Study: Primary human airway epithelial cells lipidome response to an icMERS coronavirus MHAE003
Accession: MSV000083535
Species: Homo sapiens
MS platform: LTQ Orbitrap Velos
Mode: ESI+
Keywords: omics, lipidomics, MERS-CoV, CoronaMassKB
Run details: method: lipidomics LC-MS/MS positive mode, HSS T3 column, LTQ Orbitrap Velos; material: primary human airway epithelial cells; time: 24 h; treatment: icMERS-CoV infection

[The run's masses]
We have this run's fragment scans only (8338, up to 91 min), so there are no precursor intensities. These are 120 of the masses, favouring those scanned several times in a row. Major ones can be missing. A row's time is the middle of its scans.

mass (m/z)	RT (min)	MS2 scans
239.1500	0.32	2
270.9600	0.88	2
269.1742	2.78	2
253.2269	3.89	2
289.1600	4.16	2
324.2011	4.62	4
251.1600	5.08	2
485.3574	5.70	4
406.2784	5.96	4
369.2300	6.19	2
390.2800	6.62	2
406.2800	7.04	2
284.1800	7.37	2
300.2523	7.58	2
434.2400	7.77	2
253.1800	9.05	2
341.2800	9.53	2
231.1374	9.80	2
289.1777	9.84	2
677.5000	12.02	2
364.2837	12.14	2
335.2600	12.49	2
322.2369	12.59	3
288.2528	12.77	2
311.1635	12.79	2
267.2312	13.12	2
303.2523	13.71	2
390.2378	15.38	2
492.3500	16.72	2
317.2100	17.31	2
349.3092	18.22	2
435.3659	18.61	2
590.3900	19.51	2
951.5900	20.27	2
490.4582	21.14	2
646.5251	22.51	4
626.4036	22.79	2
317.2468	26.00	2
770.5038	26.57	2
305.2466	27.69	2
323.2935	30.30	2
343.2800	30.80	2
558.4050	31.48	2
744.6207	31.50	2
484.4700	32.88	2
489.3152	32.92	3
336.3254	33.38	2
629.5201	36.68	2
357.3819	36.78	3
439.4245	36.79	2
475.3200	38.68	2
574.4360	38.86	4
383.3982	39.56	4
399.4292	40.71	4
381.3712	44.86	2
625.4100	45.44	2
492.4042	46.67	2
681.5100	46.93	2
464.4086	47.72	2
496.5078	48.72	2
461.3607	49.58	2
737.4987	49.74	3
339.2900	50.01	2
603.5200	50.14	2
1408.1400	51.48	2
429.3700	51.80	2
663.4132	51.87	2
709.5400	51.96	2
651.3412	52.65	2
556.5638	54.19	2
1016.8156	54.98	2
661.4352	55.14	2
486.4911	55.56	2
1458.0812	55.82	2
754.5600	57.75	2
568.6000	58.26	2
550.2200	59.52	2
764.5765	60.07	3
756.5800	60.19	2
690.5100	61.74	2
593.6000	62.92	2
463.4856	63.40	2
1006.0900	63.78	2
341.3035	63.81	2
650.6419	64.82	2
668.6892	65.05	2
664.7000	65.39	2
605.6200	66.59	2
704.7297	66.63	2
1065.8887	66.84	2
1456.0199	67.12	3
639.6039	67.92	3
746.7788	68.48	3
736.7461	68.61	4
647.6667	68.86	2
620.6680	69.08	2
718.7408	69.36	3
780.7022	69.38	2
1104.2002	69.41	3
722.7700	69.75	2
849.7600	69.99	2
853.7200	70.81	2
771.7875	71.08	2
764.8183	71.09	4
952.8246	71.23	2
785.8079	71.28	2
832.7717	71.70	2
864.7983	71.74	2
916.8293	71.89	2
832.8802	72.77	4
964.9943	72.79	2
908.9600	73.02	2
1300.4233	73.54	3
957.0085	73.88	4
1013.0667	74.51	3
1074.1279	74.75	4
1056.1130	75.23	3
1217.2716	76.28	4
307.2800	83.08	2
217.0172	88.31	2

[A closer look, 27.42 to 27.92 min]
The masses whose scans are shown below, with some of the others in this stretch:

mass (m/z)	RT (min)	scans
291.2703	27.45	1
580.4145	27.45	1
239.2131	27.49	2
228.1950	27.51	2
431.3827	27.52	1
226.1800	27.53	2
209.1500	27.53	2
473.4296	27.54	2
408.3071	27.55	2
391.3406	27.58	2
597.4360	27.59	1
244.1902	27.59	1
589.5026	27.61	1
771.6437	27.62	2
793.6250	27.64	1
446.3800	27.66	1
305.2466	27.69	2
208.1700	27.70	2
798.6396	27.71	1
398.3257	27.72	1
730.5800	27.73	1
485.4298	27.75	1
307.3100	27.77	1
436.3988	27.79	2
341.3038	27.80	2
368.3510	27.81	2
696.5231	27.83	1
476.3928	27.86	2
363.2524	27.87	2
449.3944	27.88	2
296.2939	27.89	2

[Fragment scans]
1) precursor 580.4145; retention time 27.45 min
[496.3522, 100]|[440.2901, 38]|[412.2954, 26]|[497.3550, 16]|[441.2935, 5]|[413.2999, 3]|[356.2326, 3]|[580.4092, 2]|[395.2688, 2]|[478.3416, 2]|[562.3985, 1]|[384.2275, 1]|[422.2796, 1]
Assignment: Best ion formula, uncertain: C35H54N3O4+.
Annotated peaks:
m/z 412.2954 C25H38N3O2+
m/z 440.2901 C26H38N3O3+
m/z 496.3522 C30H46N3O3+
m/z 580.4092 precursor

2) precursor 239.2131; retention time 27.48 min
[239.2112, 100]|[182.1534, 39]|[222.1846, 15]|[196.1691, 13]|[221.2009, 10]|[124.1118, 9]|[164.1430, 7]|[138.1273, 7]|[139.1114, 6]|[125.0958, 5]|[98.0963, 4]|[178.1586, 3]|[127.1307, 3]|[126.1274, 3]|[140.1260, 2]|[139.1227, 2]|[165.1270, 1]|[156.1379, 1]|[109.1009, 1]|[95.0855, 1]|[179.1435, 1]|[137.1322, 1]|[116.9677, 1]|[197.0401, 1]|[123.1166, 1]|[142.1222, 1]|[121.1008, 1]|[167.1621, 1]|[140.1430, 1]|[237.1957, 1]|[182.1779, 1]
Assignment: Likely formula C14H26N2O ([M+H]+, ion C14H27N2O+).
Annotated peaks:
m/z 98.0963 C6H12N+
m/z 124.1118 C8H14N+
m/z 125.0958 C8H13O+
m/z 126.1274 C8H16N+
m/z 138.1273 C9H16N+
m/z 139.1114 C9H15O+
m/z 139.1227 C8H15N2+
m/z 164.1430 C11H18N+
m/z 178.1586 C12H20N+
m/z 182.1534 C11H20NO+
m/z 196.1691 C12H22NO+
m/z 221.2009 C14H25N2+
m/z 222.1846 C14H24NO+
m/z 239.2112 precursor

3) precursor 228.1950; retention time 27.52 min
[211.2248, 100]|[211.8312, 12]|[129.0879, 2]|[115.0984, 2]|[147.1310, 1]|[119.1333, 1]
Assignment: Ion formula C13H26NO2+; adduct and structure open. Much of the strong signal is not assigned to this ion.

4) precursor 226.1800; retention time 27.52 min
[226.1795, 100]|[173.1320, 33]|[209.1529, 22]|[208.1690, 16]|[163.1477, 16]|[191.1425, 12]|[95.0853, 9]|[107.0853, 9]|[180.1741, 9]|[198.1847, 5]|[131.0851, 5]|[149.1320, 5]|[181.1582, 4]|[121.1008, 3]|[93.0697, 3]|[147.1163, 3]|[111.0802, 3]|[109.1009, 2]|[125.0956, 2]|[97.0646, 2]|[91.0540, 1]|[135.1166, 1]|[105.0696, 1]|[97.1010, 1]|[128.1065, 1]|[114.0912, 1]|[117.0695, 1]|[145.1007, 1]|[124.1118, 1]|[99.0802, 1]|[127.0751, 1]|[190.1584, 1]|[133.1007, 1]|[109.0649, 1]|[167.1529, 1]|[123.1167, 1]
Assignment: Ion formula C13H24NO2+; adduct and structure open.
Annotated peaks:
m/z 93.0697 C7H9+
m/z 95.0853 C7H11+
m/z 97.0646 C6H9O+
m/z 107.0853 C8H11+
m/z 109.1009 C8H13+
m/z 111.0802 C7H11O+
m/z 121.1008 C9H13+
m/z 125.0956 C8H13O+
m/z 131.0851 C10H11+
m/z 147.1163 C11H15+
m/z 149.1320 C11H17+
m/z 163.1477 C12H19+
m/z 173.1320 C13H17+
m/z 180.1741 C12H22N+
m/z 181.1582 C12H21O+
m/z 191.1425 C13H19O+
m/z 198.1847 C12H24NO+
m/z 208.1690 C13H22NO+
m/z 209.1529 C13H21O2+
m/z 226.1795 precursor

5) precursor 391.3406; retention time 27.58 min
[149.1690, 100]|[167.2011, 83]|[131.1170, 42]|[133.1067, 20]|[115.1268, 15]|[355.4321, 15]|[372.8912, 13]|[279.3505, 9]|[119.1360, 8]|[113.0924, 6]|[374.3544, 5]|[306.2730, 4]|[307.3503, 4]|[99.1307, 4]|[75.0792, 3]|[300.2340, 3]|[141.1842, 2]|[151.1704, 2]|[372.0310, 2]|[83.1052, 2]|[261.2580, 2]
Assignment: Ion formula C22H47O5+; adduct and structure open. This scan alone may not settle the call. Much of the strong signal is not assigned to this ion.

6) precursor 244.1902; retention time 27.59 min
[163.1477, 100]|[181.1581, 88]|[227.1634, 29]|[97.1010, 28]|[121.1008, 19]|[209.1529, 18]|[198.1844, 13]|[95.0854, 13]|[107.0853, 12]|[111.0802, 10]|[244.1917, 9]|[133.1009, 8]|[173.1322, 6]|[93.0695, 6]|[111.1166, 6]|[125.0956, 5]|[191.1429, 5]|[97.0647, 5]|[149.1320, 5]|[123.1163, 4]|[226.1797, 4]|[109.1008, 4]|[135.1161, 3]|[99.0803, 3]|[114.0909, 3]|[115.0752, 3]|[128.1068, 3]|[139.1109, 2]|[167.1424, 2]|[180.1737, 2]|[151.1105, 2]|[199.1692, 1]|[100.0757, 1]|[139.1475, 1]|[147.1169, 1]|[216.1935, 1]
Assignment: Ion formula C13H26NO3+; adduct and structure open.
Annotated peaks:
m/z 93.0695 C7H9+
m/z 95.0854 C7H11+
m/z 97.0647 C6H9O+
m/z 97.1010 C7H13+
m/z 107.0853 C8H11+
m/z 111.0802 C7H11O+
m/z 111.1166 C8H15+
m/z 121.1008 C9H13+
m/z 123.1163 C9H15+
m/z 125.0956 C8H13O+
m/z 133.1009 C10H13+
m/z 149.1320 C11H17+
m/z 163.1477 C12H19+
m/z 173.1322 C13H17+
m/z 181.1581 C12H21O+
m/z 191.1429 C13H19O+
m/z 198.1844 C12H24NO+
m/z 209.1529 C13H21O2+
m/z 227.1634 C13H23O3+
m/z 244.1917 precursor

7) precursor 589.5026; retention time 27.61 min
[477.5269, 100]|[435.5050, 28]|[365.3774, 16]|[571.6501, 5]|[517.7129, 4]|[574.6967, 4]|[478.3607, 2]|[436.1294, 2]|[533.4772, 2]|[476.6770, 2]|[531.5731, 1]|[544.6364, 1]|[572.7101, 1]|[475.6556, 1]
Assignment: Likely inorganic or metal-containing ion. This scan alone may not settle the call.

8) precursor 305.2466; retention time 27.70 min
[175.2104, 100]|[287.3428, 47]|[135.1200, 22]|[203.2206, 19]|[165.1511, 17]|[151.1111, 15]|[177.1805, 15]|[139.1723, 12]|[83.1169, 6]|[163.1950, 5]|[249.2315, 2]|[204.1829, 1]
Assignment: Ion formula C20H33O2+; adduct and structure open. This scan alone may not settle the call. Much of the strong signal is not assigned to this ion.

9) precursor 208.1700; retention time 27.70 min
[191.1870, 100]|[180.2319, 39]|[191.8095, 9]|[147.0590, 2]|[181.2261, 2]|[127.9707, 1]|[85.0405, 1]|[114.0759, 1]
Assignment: Ion formula C13H22NO+; adduct and structure open. This scan alone may not settle the call. Much of the strong signal is not assigned to this ion.

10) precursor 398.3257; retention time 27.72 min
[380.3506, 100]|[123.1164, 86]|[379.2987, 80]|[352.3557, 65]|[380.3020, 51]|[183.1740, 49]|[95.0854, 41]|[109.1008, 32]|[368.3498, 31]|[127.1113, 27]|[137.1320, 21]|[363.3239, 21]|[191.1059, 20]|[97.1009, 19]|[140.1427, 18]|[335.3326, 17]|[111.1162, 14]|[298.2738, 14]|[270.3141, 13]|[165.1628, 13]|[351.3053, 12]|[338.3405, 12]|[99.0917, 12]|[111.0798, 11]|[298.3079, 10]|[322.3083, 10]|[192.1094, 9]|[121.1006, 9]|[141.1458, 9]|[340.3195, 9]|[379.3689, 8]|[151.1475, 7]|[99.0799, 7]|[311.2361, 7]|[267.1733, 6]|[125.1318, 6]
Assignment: Small ions: 151.1475 C11H19+, 140.1427 C9H18N+, 137.1320 C10H17+, 125.1318 C9H17+, 123.1164 C9H15+, 121.1006 C9H13+, 111.1162 C8H15+, 109.1008 C8H13+, 99.0917 C5H11N2+, 97.1009 C7H13+, 95.0854 C7H11+.

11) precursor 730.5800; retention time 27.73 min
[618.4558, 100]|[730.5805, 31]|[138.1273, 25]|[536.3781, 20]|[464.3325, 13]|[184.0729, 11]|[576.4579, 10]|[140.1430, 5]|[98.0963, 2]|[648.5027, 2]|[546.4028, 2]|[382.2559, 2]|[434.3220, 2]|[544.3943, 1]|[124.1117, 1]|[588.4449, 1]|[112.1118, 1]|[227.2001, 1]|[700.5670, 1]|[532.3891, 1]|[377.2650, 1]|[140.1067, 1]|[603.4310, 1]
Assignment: Tentative formulas, best first: C41H80NO9+ 0.57. If right, neutral C41H79NO9, [M+H]+. If C41H80NO9+: assigned ions: 618.4558 C33H64NO9+, 536.3781 C27H54NO9+, 140.1430 C9H18N+, 138.1273 C9H16N+.

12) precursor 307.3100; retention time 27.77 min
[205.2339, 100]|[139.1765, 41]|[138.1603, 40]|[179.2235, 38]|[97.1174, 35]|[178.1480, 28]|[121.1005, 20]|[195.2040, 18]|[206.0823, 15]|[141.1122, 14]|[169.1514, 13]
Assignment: Best ion formula, uncertain: C20H39N2+. This scan alone may not settle the call. Much of the strong signal is not assigned to this ion.

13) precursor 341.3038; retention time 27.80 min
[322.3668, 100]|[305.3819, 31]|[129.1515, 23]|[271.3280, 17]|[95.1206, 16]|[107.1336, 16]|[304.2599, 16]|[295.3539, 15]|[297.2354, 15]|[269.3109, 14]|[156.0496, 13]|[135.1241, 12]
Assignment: Ion formula C21H41O3+; adduct and structure open. This scan alone may not settle the call. Much of the strong signal is not assigned to this ion.

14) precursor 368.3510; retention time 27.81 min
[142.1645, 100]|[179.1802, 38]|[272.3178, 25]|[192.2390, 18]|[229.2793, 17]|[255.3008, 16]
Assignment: Best ion formula, uncertain: C23H46NO2+. Much of the strong signal is not assigned to this ion.

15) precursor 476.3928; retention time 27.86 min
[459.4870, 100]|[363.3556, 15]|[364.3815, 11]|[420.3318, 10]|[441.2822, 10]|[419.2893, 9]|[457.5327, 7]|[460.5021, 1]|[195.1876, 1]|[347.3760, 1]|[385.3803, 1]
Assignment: Best ion formula, uncertain: C26H54NO6+. This scan alone may not settle the call. Much of the strong signal is not assigned to this ion.

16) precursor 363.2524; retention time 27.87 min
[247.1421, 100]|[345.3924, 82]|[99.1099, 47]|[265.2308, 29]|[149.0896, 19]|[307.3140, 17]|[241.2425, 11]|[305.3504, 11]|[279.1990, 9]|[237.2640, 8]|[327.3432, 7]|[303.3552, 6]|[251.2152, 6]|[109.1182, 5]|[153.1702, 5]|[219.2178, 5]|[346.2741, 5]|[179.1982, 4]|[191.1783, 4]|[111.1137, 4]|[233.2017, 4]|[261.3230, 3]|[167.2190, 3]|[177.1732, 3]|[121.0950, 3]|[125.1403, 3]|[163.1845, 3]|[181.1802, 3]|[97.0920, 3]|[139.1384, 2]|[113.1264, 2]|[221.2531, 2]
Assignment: Ion formula C22H35O4+; adduct and structure open. This scan alone may not settle the call. Much of the strong signal is not assigned to this ion.

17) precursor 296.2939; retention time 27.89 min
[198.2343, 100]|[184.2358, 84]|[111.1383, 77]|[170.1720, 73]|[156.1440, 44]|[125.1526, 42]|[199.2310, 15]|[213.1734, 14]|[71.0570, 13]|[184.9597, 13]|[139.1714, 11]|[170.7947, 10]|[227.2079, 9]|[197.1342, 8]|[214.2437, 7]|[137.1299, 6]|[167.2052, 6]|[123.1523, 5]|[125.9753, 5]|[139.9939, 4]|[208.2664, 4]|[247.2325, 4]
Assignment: Best ion formula, uncertain: C19H38NO+. Much of the strong signal is not assigned to this ion.

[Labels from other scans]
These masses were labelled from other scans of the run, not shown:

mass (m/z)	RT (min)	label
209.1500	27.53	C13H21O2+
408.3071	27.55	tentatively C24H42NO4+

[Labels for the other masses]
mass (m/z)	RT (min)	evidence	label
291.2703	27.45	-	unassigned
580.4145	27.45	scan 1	tentatively C35H54N3O4+
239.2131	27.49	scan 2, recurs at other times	probably C14H26N2O [M+H]+ (perhaps background, or a peak's tail)
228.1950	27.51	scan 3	probably C13H26NO2+ (the spectrum may be mixed)
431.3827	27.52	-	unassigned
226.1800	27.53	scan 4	C13H24NO2+
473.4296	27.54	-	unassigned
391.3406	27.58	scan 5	probably C22H47O5+ (the spectrum may be mixed)
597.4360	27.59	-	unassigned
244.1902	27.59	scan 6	C13H26NO3+
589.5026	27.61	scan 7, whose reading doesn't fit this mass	unassigned
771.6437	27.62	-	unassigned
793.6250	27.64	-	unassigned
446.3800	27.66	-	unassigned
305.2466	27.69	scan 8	probably C20H33O2+ (the spectrum may be mixed)
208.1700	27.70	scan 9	probably C13H22NO+ (the spectrum may be mixed)
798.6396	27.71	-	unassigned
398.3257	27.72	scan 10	unassigned
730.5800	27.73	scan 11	unassigned
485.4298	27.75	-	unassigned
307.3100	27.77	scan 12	tentatively C20H39N2+ (the spectrum may be mixed)
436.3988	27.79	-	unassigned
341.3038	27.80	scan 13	probably C21H41O3+ (the spectrum may be mixed)
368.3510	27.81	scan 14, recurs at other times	tentatively C23H46NO2+ (the spectrum may be mixed) (perhaps background, or a peak's tail)
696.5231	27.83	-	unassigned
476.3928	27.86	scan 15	tentatively C26H54NO6+ (the spectrum may be mixed)
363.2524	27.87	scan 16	probably C22H35O4+ (the spectrum may be mixed)
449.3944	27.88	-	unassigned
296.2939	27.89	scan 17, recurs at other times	tentatively C19H38NO+ (the spectrum may be mixed) (perhaps background, or a peak's tail)